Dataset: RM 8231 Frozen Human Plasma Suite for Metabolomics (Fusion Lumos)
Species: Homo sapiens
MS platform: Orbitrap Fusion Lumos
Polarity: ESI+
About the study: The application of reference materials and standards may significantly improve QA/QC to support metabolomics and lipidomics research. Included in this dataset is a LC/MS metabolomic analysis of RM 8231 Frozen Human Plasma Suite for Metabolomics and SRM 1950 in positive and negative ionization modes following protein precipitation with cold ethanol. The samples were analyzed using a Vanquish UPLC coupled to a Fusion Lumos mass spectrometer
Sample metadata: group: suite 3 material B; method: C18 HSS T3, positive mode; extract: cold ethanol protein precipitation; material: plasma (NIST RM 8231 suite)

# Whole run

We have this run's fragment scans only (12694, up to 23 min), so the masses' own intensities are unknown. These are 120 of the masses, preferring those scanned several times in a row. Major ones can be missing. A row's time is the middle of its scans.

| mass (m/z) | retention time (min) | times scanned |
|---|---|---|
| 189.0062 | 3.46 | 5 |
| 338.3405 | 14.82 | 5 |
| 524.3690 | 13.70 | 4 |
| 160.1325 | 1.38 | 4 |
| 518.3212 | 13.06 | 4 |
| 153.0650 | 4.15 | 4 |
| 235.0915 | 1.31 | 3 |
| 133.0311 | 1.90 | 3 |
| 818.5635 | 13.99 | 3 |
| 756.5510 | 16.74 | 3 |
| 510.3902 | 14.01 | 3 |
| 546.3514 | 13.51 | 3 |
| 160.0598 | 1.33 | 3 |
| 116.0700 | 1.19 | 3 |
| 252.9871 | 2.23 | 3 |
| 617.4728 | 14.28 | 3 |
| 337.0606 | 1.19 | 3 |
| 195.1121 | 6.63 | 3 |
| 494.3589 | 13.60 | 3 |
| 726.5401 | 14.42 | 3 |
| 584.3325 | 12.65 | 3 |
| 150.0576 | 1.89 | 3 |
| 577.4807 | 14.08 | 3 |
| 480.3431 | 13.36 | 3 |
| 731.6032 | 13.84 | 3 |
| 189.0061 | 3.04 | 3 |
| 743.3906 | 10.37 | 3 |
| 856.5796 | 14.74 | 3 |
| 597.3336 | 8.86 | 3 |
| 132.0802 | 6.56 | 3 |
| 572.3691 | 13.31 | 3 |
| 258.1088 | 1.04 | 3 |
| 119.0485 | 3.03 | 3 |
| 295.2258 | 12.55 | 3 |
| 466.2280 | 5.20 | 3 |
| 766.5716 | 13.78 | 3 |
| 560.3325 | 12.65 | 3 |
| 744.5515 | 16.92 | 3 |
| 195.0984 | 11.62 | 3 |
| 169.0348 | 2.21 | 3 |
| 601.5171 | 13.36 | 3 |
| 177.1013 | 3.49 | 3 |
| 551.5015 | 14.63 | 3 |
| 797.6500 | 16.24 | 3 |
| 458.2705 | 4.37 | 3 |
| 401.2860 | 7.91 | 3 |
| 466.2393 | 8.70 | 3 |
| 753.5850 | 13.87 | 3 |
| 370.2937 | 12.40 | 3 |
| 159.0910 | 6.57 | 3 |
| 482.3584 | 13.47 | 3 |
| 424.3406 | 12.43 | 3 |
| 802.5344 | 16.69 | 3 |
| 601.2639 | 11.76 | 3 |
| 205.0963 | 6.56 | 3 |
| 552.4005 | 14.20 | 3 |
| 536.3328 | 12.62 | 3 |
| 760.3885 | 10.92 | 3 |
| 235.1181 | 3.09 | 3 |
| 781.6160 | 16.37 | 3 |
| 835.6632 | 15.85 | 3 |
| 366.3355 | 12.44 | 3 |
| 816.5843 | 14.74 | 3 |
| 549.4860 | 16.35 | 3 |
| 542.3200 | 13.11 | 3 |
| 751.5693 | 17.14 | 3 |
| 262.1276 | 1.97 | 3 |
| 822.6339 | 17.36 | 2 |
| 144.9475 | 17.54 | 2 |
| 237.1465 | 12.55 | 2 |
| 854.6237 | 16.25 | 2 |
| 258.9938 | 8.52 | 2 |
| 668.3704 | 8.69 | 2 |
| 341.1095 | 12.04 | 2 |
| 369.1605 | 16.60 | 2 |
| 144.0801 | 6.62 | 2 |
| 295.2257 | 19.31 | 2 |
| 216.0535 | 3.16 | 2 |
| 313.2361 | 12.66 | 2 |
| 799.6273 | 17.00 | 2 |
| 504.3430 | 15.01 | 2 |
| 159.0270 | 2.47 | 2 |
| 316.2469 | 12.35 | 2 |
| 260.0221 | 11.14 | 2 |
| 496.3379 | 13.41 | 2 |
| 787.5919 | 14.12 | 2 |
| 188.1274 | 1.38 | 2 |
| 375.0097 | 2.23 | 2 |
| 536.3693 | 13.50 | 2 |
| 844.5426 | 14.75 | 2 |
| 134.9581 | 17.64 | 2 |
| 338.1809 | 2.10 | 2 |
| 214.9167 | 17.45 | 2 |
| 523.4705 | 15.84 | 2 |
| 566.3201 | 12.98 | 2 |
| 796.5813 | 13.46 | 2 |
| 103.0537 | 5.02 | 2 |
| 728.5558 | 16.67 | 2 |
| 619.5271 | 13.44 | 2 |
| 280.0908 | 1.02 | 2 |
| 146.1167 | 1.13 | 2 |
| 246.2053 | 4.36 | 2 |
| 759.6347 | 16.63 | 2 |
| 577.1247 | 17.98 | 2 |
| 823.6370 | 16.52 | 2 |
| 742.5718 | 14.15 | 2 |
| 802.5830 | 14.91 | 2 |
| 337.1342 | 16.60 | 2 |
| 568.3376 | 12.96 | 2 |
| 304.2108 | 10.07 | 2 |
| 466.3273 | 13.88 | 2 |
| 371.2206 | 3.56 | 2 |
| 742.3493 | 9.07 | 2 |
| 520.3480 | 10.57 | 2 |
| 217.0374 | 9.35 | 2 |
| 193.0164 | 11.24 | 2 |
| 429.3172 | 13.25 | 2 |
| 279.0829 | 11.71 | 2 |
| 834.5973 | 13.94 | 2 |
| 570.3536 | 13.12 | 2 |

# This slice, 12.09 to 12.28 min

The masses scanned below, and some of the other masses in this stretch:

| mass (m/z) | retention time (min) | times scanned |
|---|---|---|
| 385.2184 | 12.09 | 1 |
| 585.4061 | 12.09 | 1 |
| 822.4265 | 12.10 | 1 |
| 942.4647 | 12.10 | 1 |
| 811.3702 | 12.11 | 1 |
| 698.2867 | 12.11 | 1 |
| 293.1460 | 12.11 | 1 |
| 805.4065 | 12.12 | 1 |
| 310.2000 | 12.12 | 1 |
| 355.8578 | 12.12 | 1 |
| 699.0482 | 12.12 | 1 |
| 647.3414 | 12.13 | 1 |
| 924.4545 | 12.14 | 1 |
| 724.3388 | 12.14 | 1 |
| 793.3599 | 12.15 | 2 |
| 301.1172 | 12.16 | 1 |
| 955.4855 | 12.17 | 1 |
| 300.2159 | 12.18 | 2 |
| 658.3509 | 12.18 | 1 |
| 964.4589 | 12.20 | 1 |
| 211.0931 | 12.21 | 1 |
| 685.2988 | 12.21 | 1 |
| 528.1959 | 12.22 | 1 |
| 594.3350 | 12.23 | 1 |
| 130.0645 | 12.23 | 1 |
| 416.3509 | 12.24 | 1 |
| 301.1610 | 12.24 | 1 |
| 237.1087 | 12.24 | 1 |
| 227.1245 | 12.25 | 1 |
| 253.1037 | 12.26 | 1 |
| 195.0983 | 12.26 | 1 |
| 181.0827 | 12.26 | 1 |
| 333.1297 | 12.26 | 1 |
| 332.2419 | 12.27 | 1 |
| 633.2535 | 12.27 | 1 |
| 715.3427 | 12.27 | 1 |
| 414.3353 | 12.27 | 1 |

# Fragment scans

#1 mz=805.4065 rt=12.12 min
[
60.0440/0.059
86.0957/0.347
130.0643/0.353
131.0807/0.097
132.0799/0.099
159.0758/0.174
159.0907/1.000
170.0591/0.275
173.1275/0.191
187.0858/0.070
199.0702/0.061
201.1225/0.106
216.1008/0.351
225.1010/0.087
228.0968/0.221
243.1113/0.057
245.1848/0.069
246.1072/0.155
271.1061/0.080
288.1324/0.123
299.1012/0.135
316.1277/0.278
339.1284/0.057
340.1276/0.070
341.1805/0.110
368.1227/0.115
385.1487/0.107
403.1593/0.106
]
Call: [M+H]+ of C37H56N8O12; a weak lead is CC(C)CC(NC(=O)C(C)NC(=O)C(CO)NC(=O)C(CC(C)C)NC(=O)C(Cc1c[nH]c2ccccc12)NC(=O)C(CCC(=O)O)NC(=O)C(N)CO)C(=O)O or something close to it. Class: Polypeptides.
Peaks:
- 288.1324 C15H18N3O3+
- 271.1061 C15H15N2O3+
- 245.1848 C12H25N2O3+
- 243.1113 C14H15N2O2+
- 225.1010 C14H13N2O+
- 216.1008 C13H14NO2+
- 201.1225 C9H17N2O3+
- 199.0702 C8H11N2O4+
- 187.0858 C11H11N2O+
- 173.1275 C8H17N2O2+
- 170.0591 C11H8NO+
- 159.0907 C10H11N2+
- 159.0758 C6H11N2O3+
- 132.0799 C9H10N+
- 131.0807 C5H11N2O2+
- 130.0643 C9H8N+
- 86.0957 C5H12N+
- 60.0440 C2H6NO+

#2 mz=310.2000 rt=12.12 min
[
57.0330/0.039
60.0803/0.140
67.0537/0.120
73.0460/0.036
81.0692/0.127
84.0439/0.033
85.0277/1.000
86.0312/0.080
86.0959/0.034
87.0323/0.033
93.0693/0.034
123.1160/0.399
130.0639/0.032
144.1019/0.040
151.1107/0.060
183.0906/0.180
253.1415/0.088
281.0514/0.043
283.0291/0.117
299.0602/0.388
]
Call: Ion formula C17H28NO4+; adduct and structure open.
Peaks:
- 253.1415 C14H21O4+ (loss of C3H7N)
- 151.1107 C10H15O+
- 123.1160 C9H15+
- 85.0277 C4H5O2+
- 81.0692 C6H9+
- 67.0537 C5H7+
- 60.0803 C3H10N+

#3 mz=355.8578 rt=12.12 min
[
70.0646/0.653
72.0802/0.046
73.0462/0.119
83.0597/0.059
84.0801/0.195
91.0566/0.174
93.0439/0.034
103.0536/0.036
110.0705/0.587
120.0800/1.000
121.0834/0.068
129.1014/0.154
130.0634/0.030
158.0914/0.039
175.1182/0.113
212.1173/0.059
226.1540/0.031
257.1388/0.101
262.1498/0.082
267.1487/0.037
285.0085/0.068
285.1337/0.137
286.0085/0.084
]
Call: Fragments with one fitting formula: 129.1014 C6H13N2O+, 120.0800 C8H10N+, 110.0705 C5H8N3+, 84.0801 C5H10N+, 83.0597 C4H7N2+, 70.0646 C4H8N+. Often a marker: 120.0800 (phenylalanine immonium), 110.0705 (histidine immonium), 84.0801 (lysine or pipecolate immonium); isomers are possible.

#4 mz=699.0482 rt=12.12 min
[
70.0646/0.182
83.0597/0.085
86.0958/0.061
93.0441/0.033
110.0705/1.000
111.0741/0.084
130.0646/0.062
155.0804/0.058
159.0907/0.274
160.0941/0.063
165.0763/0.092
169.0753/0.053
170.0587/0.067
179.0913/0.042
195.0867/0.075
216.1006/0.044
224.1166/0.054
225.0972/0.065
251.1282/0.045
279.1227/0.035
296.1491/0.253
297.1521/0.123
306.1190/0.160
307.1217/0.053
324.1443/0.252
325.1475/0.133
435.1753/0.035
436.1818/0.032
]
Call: Fragments with one fitting formula: 169.0753 C11H9N2+, 159.0907 C10H11N2+, 155.0804 C7H11N2O2+, 130.0646 C9H8N+, 110.0705 C5H8N3+, 86.0958 C5H12N+, 83.0597 C4H7N2+, 70.0646 C4H8N+. Often a marker: 159.0907 (tryptophan immonium), 110.0705 (histidine immonium), 70.0646 (proline immonium); isomers are possible.

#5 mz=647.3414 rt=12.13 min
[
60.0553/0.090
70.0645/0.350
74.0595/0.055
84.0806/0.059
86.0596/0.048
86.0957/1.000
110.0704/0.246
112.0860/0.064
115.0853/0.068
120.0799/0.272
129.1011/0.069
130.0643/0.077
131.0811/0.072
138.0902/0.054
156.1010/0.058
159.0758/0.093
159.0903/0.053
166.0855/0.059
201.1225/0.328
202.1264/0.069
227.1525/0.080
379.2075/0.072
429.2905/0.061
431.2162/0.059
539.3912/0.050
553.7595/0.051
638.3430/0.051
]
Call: Fragments with one fitting formula: 166.0855 C9H12NO2+, 159.0903 C10H11N2+, 159.0758 C6H11N2O3+, 156.1010 C8H14NO2+, 138.0902 C8H12NO+, 131.0811 C5H11N2O2+, 130.0643 C9H8N+, 129.1011 C6H13N2O+, 120.0799 C8H10N+, 115.0853 C5H11N2O+, 112.0860 C5H10N3+, 110.0704 C5H8N3+, 86.0957 C5H12N+, 84.0806 C5H10N+, 74.0595 C3H8NO+, 70.0645 C4H8N+. Often a marker: 120.0799 (phenylalanine immonium), 110.0704 (histidine immonium), 86.0957 (leucine or isoleucine immonium); isomers are possible. Ranked ion formulas (unconfirmed): C36H47N4O7+ 0.09.

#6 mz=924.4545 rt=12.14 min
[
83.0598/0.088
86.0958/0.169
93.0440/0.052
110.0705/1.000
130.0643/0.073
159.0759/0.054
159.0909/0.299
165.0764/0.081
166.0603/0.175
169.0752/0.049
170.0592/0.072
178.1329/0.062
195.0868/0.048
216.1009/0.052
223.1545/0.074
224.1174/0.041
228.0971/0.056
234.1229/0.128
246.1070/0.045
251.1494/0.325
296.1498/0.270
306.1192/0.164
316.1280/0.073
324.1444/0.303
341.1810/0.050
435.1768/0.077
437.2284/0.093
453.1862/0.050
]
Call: Best ion formula, uncertain: C43H62N11O12+. This ion alone may not settle the call.
Peaks:
- 341.1810 C16H21N8O+
- 324.1444 C19H20N2O3+•
- 316.1280 C17H14N7+
- 306.1192 C14H12N9+
- 296.1498 C18H20N2O2+•
- 224.1174 C14H14N3+
- 223.1545 C11H19N4O+
- 216.1009 C13H14NO2+
- 195.0868 C8H11N4O2+
- 178.1329 C10H16N3+
- 170.0592 C11H8NO+
- 169.0752 C11H9N2+
- 166.0603 C7H8N3O2+
- 165.0764 C7H9N4O+
- 159.0909 C10H11N2+
- 159.0759 C6H11N2O3+
- 130.0643 C9H8N+
- 110.0705 C5H8N3+
- 93.0440 C5H5N2+
- 86.0958 C5H12N+
- 83.0598 C4H7N2+

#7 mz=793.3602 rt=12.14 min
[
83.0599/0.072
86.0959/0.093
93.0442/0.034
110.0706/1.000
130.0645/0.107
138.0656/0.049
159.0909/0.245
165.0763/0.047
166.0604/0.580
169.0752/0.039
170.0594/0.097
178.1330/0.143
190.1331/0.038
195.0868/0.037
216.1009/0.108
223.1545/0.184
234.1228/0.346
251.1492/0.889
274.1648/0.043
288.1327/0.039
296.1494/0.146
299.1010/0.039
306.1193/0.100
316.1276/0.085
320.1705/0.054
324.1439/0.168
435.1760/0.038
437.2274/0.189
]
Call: Best ion formula, uncertain: C37H49N10O10+. This ion alone may not settle the call.
Peaks:
- 324.1439 C17H18N5O2+
- 306.1193 C14H12N9+
- 274.1648 C14H20N5O+
- 251.1492 C12H19N4O2+
- 234.1228 C12H16N3O2+
- 223.1545 C11H19N4O+
- 216.1009 C13H14NO2+
- 178.1330 C10H16N3+
- 170.0594 C11H8NO+
- 166.0604 C7H8N3O2+
- 165.0763 C7H9N4O+
- 159.0909 C10H11N2+
- 138.0656 C6H8N3O+
- 130.0645 C9H8N+
- 110.0706 C5H8N3+
- 86.0959 C5H12N+
- 83.0599 C4H7N2+

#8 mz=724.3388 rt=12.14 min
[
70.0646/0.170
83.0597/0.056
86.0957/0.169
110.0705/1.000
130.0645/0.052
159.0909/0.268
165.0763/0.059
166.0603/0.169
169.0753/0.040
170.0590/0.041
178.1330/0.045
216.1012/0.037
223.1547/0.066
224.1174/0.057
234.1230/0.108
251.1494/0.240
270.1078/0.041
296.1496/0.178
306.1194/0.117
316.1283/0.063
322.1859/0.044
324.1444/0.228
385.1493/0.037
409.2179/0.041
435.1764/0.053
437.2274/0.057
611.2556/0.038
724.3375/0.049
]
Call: Ion C34H46N9O9+, likely [M+H]+ of C34H45N9O9; structure open. Class: Carboxylic acids and derivatives.
Peaks:
- 724.3375 C34H46N9O9+ precursor
- 435.1764 C26H27O6+
- 324.1444 C19H20N2O3+•
- 322.1859 C15H24N5O3+
- 316.1283 C17H14N7+
- 306.1194 C14H12N9+
- 296.1496 C18H20N2O2+•
- 270.1078 C12H12N7O+
- 234.1230 C14H18O3+•
- 224.1174 C14H14N3+
- 178.1330 C10H16N3+
- 170.0590 C11H8NO+
- 169.0753 C11H9N2+
- 166.0603 C7H8N3O2+
- 165.0763 C7H9N4O+
- 159.0909 C10H11N2+
- 130.0645 C9H8N+
- 110.0705 C5H8N3+
- 86.0957 C5H12N+
- 83.0597 C4H7N2+
- 70.0646 C4H8N+

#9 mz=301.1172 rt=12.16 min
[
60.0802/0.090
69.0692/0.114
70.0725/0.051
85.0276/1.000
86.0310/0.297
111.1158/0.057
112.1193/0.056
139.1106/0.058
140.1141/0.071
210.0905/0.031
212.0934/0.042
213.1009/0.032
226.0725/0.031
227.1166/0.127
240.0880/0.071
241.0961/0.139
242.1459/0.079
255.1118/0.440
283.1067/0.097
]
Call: Ion C16H17N2O4+, likely [M+H]+ of C16H16N2O4; structure open.
Peaks:
- 255.1118 C15H15N2O2+ (loss of CH2O2)
- 241.0961 C14H13N2O2+ (loss of C2H4O2)
- 227.1166 C14H15N2O+ (loss of C2H2O3)
- 85.0276 C4H5O2+
- 69.0692 C5H9+
- 60.0802 C3H10N+

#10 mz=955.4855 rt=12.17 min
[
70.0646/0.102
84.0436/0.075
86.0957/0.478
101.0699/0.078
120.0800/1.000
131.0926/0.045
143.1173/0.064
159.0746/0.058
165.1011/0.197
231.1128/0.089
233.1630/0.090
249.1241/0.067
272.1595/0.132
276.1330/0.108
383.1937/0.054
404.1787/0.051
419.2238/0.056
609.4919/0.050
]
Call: Fragments with one fitting formula: 165.1011 C9H13N2O+, 143.1173 C7H15N2O+, 120.0800 C8H10N+, 101.0699 C4H9N2O+, 86.0957 C5H12N+, 84.0436 C4H6NO+, 70.0646 C4H8N+. Often a marker: 120.0800 (phenylalanine immonium), 86.0957 (leucine or isoleucine immonium); isomers are possible.

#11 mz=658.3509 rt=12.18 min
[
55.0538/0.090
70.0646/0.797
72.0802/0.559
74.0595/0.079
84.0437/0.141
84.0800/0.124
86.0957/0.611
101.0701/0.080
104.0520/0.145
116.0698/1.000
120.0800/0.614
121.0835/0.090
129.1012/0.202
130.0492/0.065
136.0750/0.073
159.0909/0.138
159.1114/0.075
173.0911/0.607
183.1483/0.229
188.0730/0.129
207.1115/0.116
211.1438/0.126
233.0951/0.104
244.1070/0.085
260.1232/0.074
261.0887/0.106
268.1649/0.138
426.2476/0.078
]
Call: Fragments with one fitting formula: 173.0911 C7H13N2O3+, 159.1114 C7H15N2O2+, 159.0909 C10H11N2+, 136.0750 C8H10NO+, 130.0492 C5H8NO3+, 129.1012 C6H13N2O+, 120.0800 C8H10N+, 116.0698 C5H10NO2+, 101.0701 C4H9N2O+, 86.0957 C5H12N+, 84.0800 C5H10N+, 84.0437 C4H6NO+, 74.0595 C3H8NO+, 72.0802 C4H10N+, 70.0646 C4H8N+, 55.0538 C4H7+. Often a marker: 120.0800 (phenylalanine immonium), 86.0957 (leucine or isoleucine immonium), 70.0646 (proline immonium); isomers are possible.

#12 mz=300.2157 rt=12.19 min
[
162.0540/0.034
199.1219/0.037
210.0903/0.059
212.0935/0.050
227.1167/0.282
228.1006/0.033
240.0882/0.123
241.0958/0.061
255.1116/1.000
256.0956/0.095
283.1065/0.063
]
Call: Ion formula C16H30NO4+; adduct and structure open. This scan alone may not settle the call. Much of the strong signal is not assigned to this ion.

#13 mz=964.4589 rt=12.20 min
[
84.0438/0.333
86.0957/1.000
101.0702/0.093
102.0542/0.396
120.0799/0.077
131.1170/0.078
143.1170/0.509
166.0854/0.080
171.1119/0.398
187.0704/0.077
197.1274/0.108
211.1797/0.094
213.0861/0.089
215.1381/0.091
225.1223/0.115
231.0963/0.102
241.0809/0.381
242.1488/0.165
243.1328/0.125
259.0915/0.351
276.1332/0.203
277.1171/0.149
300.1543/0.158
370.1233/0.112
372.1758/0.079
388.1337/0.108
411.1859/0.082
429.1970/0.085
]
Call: Ion C43H66N9O16+, likely [M+H]+ of C43H65N9O16; structure open.
Peaks:
- 429.1970 C19H25N8O4+
- 411.1859 C19H23N8O3+
- 388.1337 C16H18N7O5+
- 372.1758 C17H22N7O3+
- 370.1233 C16H16N7O4+
- 300.1543 C14H18N7O+
- 242.1488 C11H20N3O3+
- 225.1223 C11H17N2O3+
- 215.1381 C10H19N2O3+
- 211.1797 C12H23N2O+
- 197.1274 C10H17N2O2+
- 171.1119 C8H15N2O2+
- 166.0854 C9H12NO2+
- 143.1170 C7H15N2O+
- 131.1170 C6H15N2O+
- 120.0799 C8H10N+
- 102.0542 C4H8NO2+
- 101.0702 C4H9N2O+
- 86.0957 C5H12N+
- 84.0438 C4H6NO+

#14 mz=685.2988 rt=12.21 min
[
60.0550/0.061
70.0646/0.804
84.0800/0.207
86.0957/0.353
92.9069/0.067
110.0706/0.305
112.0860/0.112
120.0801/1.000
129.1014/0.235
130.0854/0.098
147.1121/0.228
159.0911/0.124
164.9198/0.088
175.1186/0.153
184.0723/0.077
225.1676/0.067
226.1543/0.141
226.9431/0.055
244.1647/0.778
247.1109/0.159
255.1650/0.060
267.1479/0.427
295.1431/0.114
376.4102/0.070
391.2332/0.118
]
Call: Fragments with one fitting formula: 147.1121 C6H15N2O2+, 130.0854 C6H12NO2+, 129.1014 C6H13N2O+, 120.0801 C8H10N+, 112.0860 C5H10N3+, 110.0706 C5H8N3+, 86.0957 C5H12N+, 84.0800 C5H10N+, 70.0646 C4H8N+. Often a marker: 120.0801 (phenylalanine immonium), 110.0706 (histidine immonium), 84.0800 (lysine or pipecolate immonium); isomers are possible.

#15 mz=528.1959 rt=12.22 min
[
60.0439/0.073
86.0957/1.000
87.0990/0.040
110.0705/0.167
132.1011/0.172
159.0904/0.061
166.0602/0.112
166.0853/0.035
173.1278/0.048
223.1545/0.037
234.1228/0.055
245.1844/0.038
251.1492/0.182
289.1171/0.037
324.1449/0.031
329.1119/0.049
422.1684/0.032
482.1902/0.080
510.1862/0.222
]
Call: Ranked ion formulas (unconfirmed): C26H30N3O9+ 0.90. Top candidate: [M+H]+ of C26H29N3O9. Under C26H30N3O9+: fragments: 482.1902 C25H28N3O7+, 234.1228 C12H16N3O2+, 173.1278 C8H17N2O2+, 166.0602 C7H8N3O2+, 159.0904 C10H11N2+, 132.1011 C6H14NO2+, 110.0705 C5H8N3+, 86.0957 C5H12N+, 60.0439 C2H6NO+.

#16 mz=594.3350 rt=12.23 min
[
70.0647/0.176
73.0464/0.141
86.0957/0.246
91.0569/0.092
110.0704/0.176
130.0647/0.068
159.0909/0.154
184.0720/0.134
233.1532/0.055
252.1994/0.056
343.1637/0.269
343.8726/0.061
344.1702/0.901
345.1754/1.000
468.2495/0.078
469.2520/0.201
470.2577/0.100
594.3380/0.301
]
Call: Fragments with one fitting formula: 159.0909 C10H11N2+, 110.0704 C5H8N3+, 86.0957 C5H12N+, 70.0647 C4H8N+. Often a marker: 159.0909 (tryptophan immonium), 110.0704 (histidine immonium), 70.0647 (proline immonium); isomers are possible.

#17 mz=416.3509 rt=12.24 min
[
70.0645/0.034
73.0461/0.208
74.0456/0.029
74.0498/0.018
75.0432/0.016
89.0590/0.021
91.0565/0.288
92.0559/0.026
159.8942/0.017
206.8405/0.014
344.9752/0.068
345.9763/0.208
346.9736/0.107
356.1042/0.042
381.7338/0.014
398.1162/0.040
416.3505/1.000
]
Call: Fragments with one fitting formula: 89.0590 C4H9O2+, 75.0432 C3H7O2+, 70.0645 C4H8N+.

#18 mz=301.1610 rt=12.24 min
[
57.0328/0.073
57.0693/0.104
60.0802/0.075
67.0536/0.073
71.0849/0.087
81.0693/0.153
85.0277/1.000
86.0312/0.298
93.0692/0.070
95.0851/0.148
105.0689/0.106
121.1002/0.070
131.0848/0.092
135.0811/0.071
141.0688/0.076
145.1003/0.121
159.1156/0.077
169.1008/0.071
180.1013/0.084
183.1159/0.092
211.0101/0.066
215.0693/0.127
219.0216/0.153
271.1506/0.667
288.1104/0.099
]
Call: Neutral losses: CH2O to 271.1506. Fragments with one fitting formula: 159.1156 C12H15+, 145.1003 C11H13+, 141.0688 C11H9+, 131.0848 C10H11+, 121.1002 C9H13+, 105.0689 C8H9+, 95.0851 C7H11+, 93.0692 C7H9+, 85.0277 C4H5O2+, 81.0693 C6H9+, 71.0849 C5H11+, 67.0536 C5H7+, 60.0802 C3H10N+, 57.0693 C4H9+, 57.0328 C3H5O+. Often a marker: 85.0277 (the acylcarnitine marker); isomers are possible.

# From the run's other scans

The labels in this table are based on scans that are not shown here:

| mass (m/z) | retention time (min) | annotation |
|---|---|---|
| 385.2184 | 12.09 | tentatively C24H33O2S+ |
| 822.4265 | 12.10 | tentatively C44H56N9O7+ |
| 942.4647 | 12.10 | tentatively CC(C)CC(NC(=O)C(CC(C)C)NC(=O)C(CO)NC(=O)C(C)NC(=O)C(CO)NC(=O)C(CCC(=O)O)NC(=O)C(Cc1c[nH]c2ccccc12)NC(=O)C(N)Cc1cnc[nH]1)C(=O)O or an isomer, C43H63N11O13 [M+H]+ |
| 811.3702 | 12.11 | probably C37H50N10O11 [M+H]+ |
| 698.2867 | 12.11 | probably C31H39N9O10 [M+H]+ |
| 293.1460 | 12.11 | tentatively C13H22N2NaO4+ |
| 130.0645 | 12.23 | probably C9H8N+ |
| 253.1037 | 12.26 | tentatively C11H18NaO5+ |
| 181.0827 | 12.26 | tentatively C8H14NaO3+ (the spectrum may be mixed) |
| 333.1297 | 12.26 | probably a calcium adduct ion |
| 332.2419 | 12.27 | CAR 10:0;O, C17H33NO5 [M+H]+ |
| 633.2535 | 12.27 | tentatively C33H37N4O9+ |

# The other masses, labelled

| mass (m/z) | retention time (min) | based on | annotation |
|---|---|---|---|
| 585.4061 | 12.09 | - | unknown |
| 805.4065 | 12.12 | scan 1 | tentatively CC(C)CC(NC(=O)C(C)NC(=O)C(CO)NC(=O)C(CC(C)C)NC(=O)C(Cc1c[nH]c2ccccc12)NC(=O)C(CCC(=O)O)NC(=O)C(N)CO)C(=O)O or an isomer, C37H56N8O12 [M+H]+ |
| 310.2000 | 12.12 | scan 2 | C17H28NO4+ |
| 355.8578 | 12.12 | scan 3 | unknown |
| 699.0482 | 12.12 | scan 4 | unknown |
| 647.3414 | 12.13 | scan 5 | unknown |
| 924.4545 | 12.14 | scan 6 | tentatively C43H62N11O12+ |
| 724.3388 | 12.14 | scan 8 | probably C34H45N9O9 [M+H]+ |
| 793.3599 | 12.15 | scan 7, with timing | probably [M+H-H2O]+ of the molecule that gives 811.3702 (C37H50N10O11) |
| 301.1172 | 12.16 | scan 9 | probably C16H16N2O4 [M+H]+ |
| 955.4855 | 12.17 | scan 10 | unknown |
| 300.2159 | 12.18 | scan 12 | probably C16H30NO4+ (the spectrum may be mixed) |
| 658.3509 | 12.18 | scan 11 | unknown |
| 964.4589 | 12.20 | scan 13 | probably C43H65N9O16 [M+H]+ |
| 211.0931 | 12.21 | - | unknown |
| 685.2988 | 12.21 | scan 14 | unknown |
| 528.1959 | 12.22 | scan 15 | unknown |
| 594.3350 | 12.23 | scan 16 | unknown |
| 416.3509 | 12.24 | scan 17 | unknown |
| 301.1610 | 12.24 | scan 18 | unknown |
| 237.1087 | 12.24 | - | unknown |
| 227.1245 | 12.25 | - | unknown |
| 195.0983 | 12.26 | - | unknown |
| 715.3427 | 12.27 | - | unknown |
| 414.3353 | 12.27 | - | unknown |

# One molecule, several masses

- At 12.11 min, 2 masses probably come from one molecule, C37H50N10O11: 811.3702 [M+H]+ and 793.3599 [M+H-H2O]+.